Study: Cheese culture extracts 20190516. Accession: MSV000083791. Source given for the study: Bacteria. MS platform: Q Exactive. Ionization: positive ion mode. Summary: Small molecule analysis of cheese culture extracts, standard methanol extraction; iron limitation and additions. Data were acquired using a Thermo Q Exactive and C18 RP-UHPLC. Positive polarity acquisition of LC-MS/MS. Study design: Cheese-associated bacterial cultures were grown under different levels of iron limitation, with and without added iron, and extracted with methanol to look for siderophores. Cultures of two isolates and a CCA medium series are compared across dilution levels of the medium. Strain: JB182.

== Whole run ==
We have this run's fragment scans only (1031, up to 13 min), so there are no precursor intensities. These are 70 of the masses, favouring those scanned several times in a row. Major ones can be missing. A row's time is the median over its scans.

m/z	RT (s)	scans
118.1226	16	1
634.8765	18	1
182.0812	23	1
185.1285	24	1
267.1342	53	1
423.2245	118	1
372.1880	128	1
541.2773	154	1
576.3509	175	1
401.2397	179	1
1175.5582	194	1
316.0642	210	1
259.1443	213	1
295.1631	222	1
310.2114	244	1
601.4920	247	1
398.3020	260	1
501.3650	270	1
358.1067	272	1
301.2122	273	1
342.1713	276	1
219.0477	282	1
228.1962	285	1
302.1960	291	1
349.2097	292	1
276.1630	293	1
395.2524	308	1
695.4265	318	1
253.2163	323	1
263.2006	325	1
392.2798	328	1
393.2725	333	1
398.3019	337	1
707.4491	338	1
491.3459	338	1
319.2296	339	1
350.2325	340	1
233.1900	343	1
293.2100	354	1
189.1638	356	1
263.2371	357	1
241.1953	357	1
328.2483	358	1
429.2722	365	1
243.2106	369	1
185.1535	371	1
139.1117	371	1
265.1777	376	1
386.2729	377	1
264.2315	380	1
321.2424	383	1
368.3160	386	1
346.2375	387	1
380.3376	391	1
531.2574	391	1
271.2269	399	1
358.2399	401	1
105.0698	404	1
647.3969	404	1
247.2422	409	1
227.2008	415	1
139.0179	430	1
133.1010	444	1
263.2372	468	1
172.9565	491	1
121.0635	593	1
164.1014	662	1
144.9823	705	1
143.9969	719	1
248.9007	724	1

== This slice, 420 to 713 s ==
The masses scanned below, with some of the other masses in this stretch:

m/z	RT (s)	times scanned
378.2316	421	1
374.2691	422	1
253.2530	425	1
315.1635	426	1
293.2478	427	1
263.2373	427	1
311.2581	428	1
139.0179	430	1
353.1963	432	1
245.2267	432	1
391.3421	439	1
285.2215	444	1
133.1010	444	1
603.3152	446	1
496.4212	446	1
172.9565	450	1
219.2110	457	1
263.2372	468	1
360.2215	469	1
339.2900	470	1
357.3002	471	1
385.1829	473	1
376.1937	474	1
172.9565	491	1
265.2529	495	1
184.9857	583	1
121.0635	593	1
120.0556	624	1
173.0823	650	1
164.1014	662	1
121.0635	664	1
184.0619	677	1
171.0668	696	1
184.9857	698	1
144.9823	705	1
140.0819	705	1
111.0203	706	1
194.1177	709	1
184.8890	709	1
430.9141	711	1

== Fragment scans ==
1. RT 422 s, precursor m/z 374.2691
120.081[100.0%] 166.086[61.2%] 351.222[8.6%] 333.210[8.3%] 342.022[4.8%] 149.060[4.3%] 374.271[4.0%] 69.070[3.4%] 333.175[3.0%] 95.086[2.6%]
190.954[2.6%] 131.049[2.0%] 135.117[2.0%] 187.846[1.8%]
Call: A weak lead: FA 14:1 amide of phenylalanine, C23H35NO3, [M+H]+. Confidence 0.55.
Assigned peaks: 120.081: C8H10N+; 149.060: C9H9O2+; 166.086: C9H12NO2+; 374.271: precursor

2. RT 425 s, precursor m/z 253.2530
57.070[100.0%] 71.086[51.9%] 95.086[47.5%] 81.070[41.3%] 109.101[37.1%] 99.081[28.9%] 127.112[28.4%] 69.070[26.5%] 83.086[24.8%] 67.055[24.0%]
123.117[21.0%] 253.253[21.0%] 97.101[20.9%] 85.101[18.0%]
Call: Ion formula C17H33O+; adduct and structure open. Confidence 1.00.
Assigned peaks: 57.070: C4H9+; 67.055: C5H7+; 69.070: C5H9+; 71.086: C5H11+; 81.070: C6H9+; 83.086: C6H11+; 85.101: C6H13+; 95.086: C7H11+; 97.101: C7H13+; 99.081: C6H11O+; 109.101: C8H13+; 123.117: C9H15+; 127.112: C8H15O+; 253.253: precursor

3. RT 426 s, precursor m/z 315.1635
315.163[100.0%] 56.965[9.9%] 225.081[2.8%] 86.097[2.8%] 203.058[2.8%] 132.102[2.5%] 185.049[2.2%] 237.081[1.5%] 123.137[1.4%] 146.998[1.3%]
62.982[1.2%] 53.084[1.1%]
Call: Low-mass fragments fit 132.102 C6H14NO2+, 86.097 C5H12N+. Commonly read as 86.097 (leucine or isoleucine immonium), though other structures fit. No formula scored well. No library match.

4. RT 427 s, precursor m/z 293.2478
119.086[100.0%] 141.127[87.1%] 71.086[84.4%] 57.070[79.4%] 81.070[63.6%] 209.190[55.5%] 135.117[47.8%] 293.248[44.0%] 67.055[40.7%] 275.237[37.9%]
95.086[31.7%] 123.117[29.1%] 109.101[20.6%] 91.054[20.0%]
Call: Ion formula C19H33O2+; adduct and structure open. Confidence 0.98.
Assigned peaks: 57.070: C4H9+; 67.055: C5H7+; 71.086: C5H11+; 81.070: C6H9+; 91.054: C7H7+; 95.086: C7H11+; 109.101: C8H13+; 119.086: C9H11+; 123.117: C9H15+; 135.117: C10H15+; 141.127: C9H17O+; 209.190: C14H25O+ loss of C5H8O; 275.237: C19H31O+ loss of H2O; 293.248: precursor

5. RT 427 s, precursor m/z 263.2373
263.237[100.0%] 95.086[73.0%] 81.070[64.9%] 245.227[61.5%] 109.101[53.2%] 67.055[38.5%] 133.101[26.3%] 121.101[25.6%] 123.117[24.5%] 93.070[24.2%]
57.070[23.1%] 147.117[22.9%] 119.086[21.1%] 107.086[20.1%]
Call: Ion formula C18H31O+; adduct and structure open. Confidence 1.00.
Assigned peaks: 57.070: C4H9+; 67.055: C5H7+; 81.070: C6H9+; 93.070: C7H9+; 95.086: C7H11+; 107.086: C8H11+; 109.101: C8H13+; 119.086: C9H11+; 121.101: C9H13+; 123.117: C9H15+; 133.101: C10H13+; 147.117: C11H15+; 245.227: C18H29+ loss of H2O; 263.237: precursor

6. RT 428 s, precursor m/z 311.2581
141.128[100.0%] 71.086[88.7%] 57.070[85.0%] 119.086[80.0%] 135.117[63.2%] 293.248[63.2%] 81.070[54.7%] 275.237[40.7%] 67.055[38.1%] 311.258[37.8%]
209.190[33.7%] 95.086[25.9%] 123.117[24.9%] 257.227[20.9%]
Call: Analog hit: 8-hydroxy-8-(3-octyloxiran-2-yl)octanoic acid | CCCCCCCCC1OC1C(O)CCCCCCC(=O)O | [M+H-H2O]+ | delta +14.0157 | +CH2. 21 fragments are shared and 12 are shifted. That gives C19H35O3+. The formula is firmer than the structure.
Assigned peaks: 57.070: C4H9+; 67.055: C5H7+; 71.086: C5H11+; 81.070: C6H9+; 95.086: C7H11+; 119.086: C9H11+; 123.117: C9H15+; 135.117: C10H15+; 141.128: C9H17O+; 257.227: C19H29+ loss of 3 H2O; 275.237: C19H31O+ loss of 2 H2O; 293.248: C19H33O2+ loss of H2O; 311.258: precursor

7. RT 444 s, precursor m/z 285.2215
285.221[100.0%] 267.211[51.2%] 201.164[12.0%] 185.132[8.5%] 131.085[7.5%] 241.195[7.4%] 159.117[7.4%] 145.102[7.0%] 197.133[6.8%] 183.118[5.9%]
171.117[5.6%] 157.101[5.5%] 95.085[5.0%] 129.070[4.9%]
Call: Ion formula C20H29O+; adduct and structure open. Confidence 1.00.
Assigned peaks: 95.085: C7H11+; 129.070: C10H9+; 131.085: C10H11+; 145.102: C11H13+; 157.101: C12H13+; 159.117: C12H15+; 171.117: C13H15+; 183.118: C14H15+; 185.132: C14H17+; 197.133: C15H17+ loss of C5H12O; 201.164: C15H21+ loss of C5H8O; 241.195: C18H25+ loss of C2H4O; 267.211: C20H27+ loss of H2O; 285.221: precursor

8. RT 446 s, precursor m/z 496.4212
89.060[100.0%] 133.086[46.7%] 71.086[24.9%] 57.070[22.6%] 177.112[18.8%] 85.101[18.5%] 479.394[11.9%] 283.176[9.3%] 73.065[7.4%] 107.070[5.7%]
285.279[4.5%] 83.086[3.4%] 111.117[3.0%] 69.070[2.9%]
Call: C26H58NO7+; most likely C26H54O7 as [M+NH4]+. No structure assigned. Confidence 0.98. Class: Organooxygen compounds.
Ranked candidates for C26H54O7 [M+NH4]+: 56% 3,6,9,12,15,18-Hexaoxadotriacontan-1-ol, CCCCCCCCCCCCCCOCCOCCOCCOCCOCCOCCO; 44% other
Assigned peaks: 57.070: C4H9+; 71.086: C5H11+; 73.065: C4H9O+; 85.101: C6H13+; 107.070: C4H11O3+; 283.176: C12H27O7+; 479.394: C26H55O7+ loss of NH3

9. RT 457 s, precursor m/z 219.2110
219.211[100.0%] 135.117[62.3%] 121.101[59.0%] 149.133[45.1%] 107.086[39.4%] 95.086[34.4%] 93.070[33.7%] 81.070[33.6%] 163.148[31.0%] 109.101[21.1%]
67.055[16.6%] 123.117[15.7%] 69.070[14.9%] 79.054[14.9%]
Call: Ion formula C16H27+; adduct and structure open. Confidence 1.00.
Assigned peaks: 67.055: C5H7+; 69.070: C5H9+; 79.054: C6H7+; 81.070: C6H9+; 93.070: C7H9+; 95.086: C7H11+; 107.086: C8H11+; 109.101: C8H13+; 121.101: C9H13+ loss of C7H14; 123.117: C9H15+ loss of C7H12; 135.117: C10H15+ loss of C6H12; 149.133: C11H17+ loss of C5H10; 163.148: C12H19+ loss of C4H8; 219.211: precursor

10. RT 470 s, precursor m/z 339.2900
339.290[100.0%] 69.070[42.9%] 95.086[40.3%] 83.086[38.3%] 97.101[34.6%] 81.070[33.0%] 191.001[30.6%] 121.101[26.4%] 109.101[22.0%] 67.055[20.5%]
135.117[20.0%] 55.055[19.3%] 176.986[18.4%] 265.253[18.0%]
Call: Ion formula C21H39O3+; adduct and structure open. Confidence 1.00. Class: Glycerolipids.
Assigned peaks: 55.055: C4H7+; 67.055: C5H7+; 69.070: C5H9+; 81.070: C6H9+; 83.086: C6H11+; 95.086: C7H11+; 97.101: C7H13+; 109.101: C8H13+; 121.101: C9H13+; 135.117: C10H15+; 265.253: C18H33O+ loss of C3H6O2; 339.290: precursor

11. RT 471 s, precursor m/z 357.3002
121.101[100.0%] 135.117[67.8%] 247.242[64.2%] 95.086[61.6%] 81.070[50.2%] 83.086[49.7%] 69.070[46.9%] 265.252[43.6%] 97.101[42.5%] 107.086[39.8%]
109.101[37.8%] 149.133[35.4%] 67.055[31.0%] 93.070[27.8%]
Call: A weak lead: MG 18:1, C21H40O4, [M+H]+. Confidence 0.51.
Assigned peaks: 67.055: C5H7+; 69.070: C5H9+; 81.070: C6H9+; 83.086: C6H11+; 93.070: C7H9+; 95.086: C7H11+; 97.101: C7H13+; 107.086: C8H11+; 109.101: C8H13+; 121.101: C9H13+; 135.117: C10H15+; 149.133: C11H17+; 247.242: C18H31+; 265.252: C18H33O+ loss of C3H8O3

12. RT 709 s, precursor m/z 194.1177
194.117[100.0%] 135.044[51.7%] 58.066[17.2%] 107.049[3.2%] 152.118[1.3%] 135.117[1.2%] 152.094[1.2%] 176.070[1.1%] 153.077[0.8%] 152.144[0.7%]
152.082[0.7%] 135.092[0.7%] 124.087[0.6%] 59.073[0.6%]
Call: [M]+ of C11H16NO2; a weak lead is (4-carboxyphenyl)methyl-trimethylazanium, C[N+](C)(C)Cc1ccc(C(=O)O)cc1 or something close to it. Confidence 0.52.
Ranked candidates for C11H16NO2 [M]+: 35% (4-carboxyphenyl)methyl-trimethylazanium, C[N+](C)(C)Cc1ccc(C(=O)O)cc1; 6% (3-carboxyphenyl)methyl-trimethylazanium, C[N+](C)(C)Cc1cccc(C(=O)O)c1; 59% other
Assigned peaks: 58.066: C3H8N+; 107.049: C7H7O+ loss of C4H9NO; 135.044: C8H7O2+ loss of C3H9N; 194.117: precursor

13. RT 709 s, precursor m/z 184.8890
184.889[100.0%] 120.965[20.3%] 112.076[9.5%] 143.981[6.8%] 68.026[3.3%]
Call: Likely inorganic or metal-containing ion. Confidence 0.80.

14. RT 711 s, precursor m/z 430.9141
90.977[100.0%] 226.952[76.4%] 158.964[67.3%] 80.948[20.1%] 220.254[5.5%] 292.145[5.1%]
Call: Likely salt cluster ion. Confidence 0.84.

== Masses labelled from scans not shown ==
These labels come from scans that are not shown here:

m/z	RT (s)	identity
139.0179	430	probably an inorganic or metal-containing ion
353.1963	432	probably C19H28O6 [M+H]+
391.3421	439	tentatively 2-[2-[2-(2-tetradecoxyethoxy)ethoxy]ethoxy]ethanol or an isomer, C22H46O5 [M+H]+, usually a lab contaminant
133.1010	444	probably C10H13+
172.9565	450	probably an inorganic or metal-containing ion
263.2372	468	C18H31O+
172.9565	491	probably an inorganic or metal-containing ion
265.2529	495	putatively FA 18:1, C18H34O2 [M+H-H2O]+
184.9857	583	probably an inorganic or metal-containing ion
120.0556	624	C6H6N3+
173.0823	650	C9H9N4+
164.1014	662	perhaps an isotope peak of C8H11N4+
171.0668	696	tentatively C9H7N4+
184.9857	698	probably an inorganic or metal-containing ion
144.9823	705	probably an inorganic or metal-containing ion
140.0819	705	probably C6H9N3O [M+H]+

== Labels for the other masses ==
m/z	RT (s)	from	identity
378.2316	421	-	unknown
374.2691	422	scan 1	tentatively FA 14:1 amide of phenylalanine, C23H35NO3 [M+H]+
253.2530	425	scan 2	C17H33O+
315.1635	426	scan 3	unknown
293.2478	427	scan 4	C19H33O2+
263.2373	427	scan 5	C18H31O+
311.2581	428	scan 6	C19H35O3+
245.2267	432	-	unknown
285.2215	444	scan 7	C20H29O+
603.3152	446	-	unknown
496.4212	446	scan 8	probably C26H54O7 [M+NH4]+
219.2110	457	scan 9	C16H27+
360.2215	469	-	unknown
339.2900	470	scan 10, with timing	probably [M+H-H2O]+ of the molecule that gives 357.3002 (tentatively MG 18:1)
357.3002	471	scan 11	tentatively MG 18:1, C21H40O4 [M+H]+
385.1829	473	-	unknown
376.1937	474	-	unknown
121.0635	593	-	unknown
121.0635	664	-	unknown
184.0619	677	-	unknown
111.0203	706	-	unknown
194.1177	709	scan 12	tentatively (4-carboxyphenyl)methyl-trimethylazanium or an isomer, C11H16NO2 [M]+, usually a lab contaminant
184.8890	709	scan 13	probably an inorganic or metal-containing ion
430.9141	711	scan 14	probably a salt cluster ion

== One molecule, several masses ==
- At 471 s, 2 masses probably come from one molecule, tentatively MG 18:1 (C21H40O4): 357.3002 [M+H]+ and 339.2900 [M+H-H2O]+.